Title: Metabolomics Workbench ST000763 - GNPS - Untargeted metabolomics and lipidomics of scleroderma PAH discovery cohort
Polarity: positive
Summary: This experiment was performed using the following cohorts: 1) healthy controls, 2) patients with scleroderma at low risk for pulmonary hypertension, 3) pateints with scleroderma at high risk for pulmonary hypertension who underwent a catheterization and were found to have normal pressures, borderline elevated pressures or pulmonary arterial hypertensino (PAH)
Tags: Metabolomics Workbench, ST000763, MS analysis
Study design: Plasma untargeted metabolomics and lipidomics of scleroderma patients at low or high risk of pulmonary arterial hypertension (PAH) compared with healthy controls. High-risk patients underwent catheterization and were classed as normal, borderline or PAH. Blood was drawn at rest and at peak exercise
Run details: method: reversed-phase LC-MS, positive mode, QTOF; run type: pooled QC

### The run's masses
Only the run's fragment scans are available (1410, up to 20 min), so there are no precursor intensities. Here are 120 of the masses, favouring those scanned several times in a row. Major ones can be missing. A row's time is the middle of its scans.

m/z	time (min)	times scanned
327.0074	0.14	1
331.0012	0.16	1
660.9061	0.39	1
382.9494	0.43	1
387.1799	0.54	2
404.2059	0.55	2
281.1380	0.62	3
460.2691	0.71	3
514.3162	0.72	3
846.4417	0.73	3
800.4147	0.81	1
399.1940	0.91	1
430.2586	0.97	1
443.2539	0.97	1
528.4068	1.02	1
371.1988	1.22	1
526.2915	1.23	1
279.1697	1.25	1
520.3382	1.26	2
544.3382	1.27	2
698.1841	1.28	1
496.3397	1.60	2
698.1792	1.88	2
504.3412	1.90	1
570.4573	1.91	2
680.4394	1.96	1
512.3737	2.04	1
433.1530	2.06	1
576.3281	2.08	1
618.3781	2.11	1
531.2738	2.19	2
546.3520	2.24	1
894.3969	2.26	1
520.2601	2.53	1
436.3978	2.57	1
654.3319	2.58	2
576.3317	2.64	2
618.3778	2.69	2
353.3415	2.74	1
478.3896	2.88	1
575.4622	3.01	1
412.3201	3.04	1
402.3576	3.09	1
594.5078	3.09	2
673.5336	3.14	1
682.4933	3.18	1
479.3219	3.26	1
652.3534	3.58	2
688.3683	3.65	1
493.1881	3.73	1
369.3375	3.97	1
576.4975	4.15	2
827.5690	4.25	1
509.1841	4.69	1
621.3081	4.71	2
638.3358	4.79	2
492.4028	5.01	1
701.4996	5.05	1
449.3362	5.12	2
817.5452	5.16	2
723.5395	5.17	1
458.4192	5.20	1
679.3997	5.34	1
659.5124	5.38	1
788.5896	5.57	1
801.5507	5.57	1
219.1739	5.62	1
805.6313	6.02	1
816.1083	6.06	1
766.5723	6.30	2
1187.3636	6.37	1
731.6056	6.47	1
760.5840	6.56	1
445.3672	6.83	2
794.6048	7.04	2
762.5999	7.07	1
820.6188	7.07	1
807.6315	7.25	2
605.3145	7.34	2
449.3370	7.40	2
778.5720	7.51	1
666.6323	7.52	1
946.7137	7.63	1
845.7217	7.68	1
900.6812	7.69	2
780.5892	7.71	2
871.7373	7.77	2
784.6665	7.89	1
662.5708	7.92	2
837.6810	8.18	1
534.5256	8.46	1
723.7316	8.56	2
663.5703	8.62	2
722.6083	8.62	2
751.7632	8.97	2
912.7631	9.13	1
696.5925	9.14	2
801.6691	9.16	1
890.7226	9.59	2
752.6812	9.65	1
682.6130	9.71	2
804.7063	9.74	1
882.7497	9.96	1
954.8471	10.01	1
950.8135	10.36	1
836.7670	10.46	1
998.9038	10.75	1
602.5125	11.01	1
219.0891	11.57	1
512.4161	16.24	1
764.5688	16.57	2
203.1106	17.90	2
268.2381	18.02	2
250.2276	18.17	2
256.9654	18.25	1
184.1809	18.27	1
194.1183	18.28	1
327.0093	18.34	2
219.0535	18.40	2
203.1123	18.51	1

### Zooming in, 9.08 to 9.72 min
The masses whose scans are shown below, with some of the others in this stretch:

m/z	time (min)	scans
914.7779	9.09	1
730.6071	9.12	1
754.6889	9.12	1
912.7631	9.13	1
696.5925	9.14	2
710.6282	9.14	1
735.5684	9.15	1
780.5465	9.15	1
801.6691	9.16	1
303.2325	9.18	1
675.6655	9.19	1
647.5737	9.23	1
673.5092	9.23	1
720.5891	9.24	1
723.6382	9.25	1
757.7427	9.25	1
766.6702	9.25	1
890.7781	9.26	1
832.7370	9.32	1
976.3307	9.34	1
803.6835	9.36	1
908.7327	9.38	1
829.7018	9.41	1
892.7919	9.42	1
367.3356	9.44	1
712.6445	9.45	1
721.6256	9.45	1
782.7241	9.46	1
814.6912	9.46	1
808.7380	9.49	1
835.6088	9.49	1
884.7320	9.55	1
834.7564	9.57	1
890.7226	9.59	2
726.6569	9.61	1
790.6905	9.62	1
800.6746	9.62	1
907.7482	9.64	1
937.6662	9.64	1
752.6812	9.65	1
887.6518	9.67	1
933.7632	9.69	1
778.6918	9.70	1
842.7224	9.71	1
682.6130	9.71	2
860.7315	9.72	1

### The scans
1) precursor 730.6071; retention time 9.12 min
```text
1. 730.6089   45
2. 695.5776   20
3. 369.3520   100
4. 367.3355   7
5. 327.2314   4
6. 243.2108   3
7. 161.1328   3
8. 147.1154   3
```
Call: Likely the lipid CE 22:6;O (C49H76O3, [M+NH4]+).
Fragment ions:
- 730.6089 = precursor
- 695.5776 = C49H75O2+
- 369.3520 = C27H45+
- 367.3355 = C27H43+
- 327.2314 = C22H31O2+

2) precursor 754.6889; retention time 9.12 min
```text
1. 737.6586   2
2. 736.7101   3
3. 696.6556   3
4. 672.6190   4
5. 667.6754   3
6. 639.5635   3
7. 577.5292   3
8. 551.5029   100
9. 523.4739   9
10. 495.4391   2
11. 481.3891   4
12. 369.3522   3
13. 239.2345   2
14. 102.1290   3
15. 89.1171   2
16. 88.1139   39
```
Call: Best ion formula, uncertain: C46H92NO6+.
Fragment ions:
- 551.5029 = C35H67O4+
- 523.4739 = C33H63O4+

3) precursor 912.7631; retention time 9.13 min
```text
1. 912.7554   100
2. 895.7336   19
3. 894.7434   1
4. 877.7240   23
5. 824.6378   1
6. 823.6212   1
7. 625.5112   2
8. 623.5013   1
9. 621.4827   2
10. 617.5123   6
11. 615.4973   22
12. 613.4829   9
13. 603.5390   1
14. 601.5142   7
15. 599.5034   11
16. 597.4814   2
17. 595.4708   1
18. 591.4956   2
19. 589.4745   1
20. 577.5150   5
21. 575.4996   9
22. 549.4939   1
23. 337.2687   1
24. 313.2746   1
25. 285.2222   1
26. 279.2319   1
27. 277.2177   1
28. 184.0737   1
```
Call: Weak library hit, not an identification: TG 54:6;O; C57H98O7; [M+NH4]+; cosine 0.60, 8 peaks. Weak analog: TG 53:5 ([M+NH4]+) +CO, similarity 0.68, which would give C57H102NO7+. Formula: undetermined.

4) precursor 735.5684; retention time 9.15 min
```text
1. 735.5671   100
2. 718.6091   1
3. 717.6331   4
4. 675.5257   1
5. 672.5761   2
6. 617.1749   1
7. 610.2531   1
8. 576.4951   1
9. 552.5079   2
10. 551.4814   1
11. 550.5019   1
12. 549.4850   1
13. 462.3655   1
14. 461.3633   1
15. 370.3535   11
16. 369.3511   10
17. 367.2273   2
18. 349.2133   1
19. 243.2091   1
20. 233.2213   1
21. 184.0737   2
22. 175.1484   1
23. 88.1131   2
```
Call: Appears at about the same time as scan 1, and together they fit one molecule, C49H76O3, as [M+NH4]+ there and [M+Na]+ here. So this ion is probably C49H76NaO3+.

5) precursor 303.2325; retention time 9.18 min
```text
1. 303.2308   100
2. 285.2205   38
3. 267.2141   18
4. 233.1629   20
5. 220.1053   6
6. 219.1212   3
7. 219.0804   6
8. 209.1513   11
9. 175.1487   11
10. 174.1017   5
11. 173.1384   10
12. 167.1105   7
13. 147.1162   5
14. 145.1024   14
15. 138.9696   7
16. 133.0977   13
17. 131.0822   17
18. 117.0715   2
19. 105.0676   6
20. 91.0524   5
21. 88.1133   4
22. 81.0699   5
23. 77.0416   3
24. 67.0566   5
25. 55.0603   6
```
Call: Ion formula C20H31O2+; adduct and structure open.

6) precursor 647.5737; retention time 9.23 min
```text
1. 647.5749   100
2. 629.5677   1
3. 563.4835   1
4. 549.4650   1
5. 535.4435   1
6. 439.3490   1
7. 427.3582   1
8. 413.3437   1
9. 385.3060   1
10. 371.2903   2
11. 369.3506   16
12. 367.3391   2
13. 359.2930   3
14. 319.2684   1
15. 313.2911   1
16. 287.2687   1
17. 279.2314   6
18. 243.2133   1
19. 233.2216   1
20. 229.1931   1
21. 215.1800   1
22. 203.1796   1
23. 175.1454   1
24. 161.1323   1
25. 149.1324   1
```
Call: Tentatively the lipid CE 18:3 (C45H74O2, [M+H]+).
Fragment ions:
- 647.5749 = precursor
- 629.5677 = C45H73O+
- 563.4835 = C39H63O2+
- 413.3437 = C28H45O2+
- 369.3506 = C27H45+
- 367.3391 = C27H43+
- 359.2930 = C24H39O2+
- 313.2911 = C23H37+
- 279.2314 = C18H31O2+
- 203.1796 = C15H23+

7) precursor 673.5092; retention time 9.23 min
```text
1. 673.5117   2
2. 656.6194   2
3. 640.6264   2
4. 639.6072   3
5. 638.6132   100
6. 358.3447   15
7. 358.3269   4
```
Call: Likely inorganic or metal-containing ion.

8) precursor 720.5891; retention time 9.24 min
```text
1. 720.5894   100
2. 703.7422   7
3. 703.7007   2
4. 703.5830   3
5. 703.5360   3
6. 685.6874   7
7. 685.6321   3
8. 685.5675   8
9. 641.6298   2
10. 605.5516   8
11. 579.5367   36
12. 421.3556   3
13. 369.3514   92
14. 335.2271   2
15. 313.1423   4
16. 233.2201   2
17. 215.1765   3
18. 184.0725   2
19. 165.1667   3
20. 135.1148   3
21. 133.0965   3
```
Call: Tentatively CCCCCC(O)C=CC1C(=O)C=CC1CC=CCCCC(=O)OC1CCC2(C)C(=CCC3C2CCC2(C)C(C(C)CCCC(C)C)CCC32)C1 (C47H74O4, [M+NH4]+).
Fragment ions:
- 720.5894 = precursor
- 605.5516 = C39H73O4+
- 579.5367 = C37H71O4+
- 369.3514 = C27H45+
- 313.1423 = C19H21O4+
Ranked candidates for C47H74O4 [M+NH4]+:
- CCCCCC(O)C=CC1C(=O)C=CC1CC=CCCCC(=O)OC1CCC2(C)C(=CCC3C2CCC2(C)C(C(C)CCCC(C)C)CCC32)C1 (0.67)
- something else (0.33)

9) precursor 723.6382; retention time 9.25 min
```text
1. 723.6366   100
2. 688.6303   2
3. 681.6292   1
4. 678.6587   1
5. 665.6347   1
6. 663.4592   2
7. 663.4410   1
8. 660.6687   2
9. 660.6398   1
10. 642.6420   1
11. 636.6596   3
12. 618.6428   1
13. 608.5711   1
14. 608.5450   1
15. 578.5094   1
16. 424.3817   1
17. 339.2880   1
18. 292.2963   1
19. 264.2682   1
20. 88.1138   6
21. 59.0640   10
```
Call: Best ion formula, uncertain: C47H83N2O3+. Another ion of the same compound would help confirm this.

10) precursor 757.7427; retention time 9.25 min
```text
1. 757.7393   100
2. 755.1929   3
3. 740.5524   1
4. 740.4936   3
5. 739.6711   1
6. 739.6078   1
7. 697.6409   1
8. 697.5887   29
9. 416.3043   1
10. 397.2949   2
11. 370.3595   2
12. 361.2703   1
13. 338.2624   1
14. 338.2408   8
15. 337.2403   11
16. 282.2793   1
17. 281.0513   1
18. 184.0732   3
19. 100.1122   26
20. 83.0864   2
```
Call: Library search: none. Formula: undetermined. Low-mass fragments fit 100.1122 C6H14N+, 83.0864 C6H11+.

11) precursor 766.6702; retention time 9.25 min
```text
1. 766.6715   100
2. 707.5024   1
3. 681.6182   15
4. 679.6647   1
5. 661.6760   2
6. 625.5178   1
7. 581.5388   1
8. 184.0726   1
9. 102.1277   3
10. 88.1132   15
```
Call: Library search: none. Formula: undetermined. Low-mass fragments fit 102.1277 C6H16N+, 88.1132 C5H14N+.

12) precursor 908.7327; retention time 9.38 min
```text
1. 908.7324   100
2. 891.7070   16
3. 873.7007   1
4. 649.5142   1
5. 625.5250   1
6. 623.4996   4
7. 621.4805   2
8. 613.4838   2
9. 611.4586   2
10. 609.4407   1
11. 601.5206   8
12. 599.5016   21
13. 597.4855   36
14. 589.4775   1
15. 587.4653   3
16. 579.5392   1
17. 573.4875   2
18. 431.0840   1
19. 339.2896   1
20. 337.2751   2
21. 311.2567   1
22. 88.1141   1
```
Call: Likely formula C57H94O7 ([M+NH4]+, ion C57H98NO7+). Class: Glycerolipids.
Fragment ions:
- 908.7324 = precursor
- 891.7070 = C57H95O7+
- 613.4838 = C39H65O5+
- 601.5206 = C39H69O4+
- 599.5016 = C39H67O4+
- 597.4855 = C39H65O4+
- 587.4653 = C37H63O5+
- 573.4875 = C37H65O4+
- 339.2896 = C21H39O3+
- 337.2751 = C21H37O3+

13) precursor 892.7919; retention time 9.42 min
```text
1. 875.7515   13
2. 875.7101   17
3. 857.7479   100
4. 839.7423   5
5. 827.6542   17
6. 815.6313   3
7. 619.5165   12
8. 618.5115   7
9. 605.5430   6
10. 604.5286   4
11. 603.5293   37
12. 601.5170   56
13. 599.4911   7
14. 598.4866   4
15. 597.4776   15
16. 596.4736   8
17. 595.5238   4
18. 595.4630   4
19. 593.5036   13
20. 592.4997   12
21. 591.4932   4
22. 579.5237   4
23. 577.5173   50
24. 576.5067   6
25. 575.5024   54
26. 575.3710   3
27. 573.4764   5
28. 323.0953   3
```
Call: Ion formula C55H106NO7+; adduct and structure open.

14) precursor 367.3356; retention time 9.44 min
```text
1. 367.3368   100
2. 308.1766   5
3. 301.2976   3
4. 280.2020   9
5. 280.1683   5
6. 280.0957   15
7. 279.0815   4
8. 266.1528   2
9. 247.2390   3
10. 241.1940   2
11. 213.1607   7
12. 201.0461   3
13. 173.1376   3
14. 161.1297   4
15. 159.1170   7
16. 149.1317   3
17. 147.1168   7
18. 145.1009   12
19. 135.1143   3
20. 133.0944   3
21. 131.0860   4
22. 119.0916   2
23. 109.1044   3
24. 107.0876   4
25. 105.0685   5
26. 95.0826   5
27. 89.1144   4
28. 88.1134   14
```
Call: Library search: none. Formula: undetermined. Low-mass fragments fit 159.1170 C12H15+, 147.1168 C11H15+, 145.1009 C11H13+, 131.0860 C10H11+, 88.1134 C5H14N+.

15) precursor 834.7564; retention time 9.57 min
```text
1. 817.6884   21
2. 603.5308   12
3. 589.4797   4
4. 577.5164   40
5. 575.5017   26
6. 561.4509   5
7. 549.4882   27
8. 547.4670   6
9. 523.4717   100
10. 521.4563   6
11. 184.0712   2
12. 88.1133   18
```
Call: Best ion formula, uncertain: C52H100NO6+.
Fragment ions:
- 577.5164 = C37H69O4+
- 575.5017 = C37H67O4+
- 549.4882 = C35H65O4+
- 523.4717 = C33H63O4+
- 521.4563 = C33H61O4+

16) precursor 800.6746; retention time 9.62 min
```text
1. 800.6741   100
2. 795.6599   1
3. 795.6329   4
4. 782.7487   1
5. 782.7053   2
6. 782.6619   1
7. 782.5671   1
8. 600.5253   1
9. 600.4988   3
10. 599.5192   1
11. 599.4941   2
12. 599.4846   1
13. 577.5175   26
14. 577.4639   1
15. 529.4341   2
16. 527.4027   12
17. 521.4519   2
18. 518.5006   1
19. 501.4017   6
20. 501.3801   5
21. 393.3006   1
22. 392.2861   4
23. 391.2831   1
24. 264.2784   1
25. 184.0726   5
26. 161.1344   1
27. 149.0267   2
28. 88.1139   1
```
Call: Best ion formula, uncertain: C50H90NO6+. This scan alone may not settle the call.
Fragment ions:
- 800.6741 = precursor
- 600.4988 = C38H66NO4+
- 577.5175 = C37H69O4+
- 501.3801 = C31H51NO4+•

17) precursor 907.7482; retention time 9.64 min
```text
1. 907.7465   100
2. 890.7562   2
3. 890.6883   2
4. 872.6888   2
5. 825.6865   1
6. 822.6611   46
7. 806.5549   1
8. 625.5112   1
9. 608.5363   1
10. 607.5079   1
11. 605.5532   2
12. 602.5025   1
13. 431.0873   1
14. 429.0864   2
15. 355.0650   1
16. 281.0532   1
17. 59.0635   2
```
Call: Best ion formula, uncertain: C57H99N2O6+. Another ion of the same compound would help confirm this.
Fragment ions:
- 907.7465 = precursor
- 822.6611 = C52H88NO6+

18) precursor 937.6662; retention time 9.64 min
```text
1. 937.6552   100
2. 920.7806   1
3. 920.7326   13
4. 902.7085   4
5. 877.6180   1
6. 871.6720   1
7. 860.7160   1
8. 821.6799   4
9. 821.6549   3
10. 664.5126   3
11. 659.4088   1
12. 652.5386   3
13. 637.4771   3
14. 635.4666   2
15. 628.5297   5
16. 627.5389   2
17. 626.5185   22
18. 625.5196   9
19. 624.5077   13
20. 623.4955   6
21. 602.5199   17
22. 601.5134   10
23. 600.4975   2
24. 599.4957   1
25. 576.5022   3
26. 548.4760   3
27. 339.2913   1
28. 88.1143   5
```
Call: Best ion formula, uncertain: C59H94KO6+.
Fragment ions:
- 877.6180 = C56H86KO5+
- 821.6799 = C57H89O3+
- 821.6549 = C55H90KO2+
- 659.4088 = C40H60KO5+
- 637.4771 = C43H66KO+
- 627.5389 = C41H71O4+
- 626.5185 = C43H71K+•
- 623.4955 = C43H68K+
- 602.5199 = C41H71K+•
- 601.5134 = C41H70K+
- 599.4957 = C41H68K+
- 576.5022 = C39H69K+•
- 548.4760 = C37H65K+•
- 339.2913 = C21H39O3+

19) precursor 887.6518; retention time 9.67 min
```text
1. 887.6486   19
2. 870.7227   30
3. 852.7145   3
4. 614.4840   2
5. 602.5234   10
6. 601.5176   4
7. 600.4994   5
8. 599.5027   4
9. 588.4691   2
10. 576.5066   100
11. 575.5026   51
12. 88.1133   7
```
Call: Best ion formula, uncertain: C55H92KO6+.
Fragment ions:
- 887.6486 = precursor
- 602.5234 = C41H71K+•
- 601.5176 = C39H69O4+
- 576.5066 = C39H69K+•
- 575.5026 = C37H67O4+

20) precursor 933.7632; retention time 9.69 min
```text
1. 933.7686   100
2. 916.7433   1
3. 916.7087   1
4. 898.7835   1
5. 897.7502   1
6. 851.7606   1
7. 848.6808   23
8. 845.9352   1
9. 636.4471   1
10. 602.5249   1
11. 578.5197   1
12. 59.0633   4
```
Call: Best ion formula, uncertain: C59H101N2O6+. Another ion of the same compound would help confirm this.
Fragment ions:
- 933.7686 = precursor
- 848.6808 = C54H90NO6+

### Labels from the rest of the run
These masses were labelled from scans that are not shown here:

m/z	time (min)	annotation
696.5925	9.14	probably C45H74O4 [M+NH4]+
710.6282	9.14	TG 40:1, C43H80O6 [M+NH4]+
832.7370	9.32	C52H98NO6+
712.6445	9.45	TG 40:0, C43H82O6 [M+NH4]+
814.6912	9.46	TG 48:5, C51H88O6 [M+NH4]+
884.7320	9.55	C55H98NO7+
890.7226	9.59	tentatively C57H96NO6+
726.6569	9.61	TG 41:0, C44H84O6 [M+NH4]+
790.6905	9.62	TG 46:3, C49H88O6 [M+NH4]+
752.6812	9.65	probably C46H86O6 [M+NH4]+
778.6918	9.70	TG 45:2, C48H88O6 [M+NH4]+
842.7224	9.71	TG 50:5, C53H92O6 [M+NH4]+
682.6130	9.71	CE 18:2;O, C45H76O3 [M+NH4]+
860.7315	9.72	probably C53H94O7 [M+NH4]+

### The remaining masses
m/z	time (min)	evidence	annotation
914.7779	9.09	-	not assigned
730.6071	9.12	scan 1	likely CE 22:6;O, C49H76O3 [M+NH4]+
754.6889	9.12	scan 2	tentatively C46H92NO6+
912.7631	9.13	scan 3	not assigned
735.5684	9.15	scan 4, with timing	probably [M+Na]+ of the molecule that gives 730.6071 (likely CE 22:6;O)
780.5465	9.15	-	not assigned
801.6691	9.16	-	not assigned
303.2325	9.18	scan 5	probably C20H31O2+
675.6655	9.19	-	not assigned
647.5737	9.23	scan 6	tentatively CE 18:3, C45H74O2 [M+H]+
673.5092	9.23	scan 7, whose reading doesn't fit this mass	not assigned
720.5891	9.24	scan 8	tentatively CCCCCC(O)C=CC1C(=O)C=CC1CC=CCCCC(=O)OC1CCC2(C)C(=CCC3C2CCC2(C)C(C(C)CCCC(C)C)CCC32)C1, C47H74O4 [M+NH4]+
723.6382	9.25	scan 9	tentatively C47H83N2O3+
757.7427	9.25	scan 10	not assigned
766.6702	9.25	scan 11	not assigned
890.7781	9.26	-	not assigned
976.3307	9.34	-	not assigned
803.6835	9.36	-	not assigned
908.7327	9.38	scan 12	probably C57H94O7 [M+NH4]+
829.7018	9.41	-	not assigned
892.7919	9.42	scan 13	probably C55H106NO7+
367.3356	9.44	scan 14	not assigned
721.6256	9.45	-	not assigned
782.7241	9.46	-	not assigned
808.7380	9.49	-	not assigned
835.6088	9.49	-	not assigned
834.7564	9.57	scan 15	tentatively C52H100NO6+
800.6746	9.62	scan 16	tentatively C50H90NO6+
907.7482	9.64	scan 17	tentatively C57H99N2O6+
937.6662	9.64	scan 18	tentatively C59H94KO6+
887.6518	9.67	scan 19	tentatively C55H92KO6+
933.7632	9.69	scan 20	tentatively C59H101N2O6+

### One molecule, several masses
- At 9.12 min, 2 masses probably come from one molecule, likely CE 22:6;O (C49H76O3): 730.6071 [M+NH4]+ and 735.5684 [M+Na]+.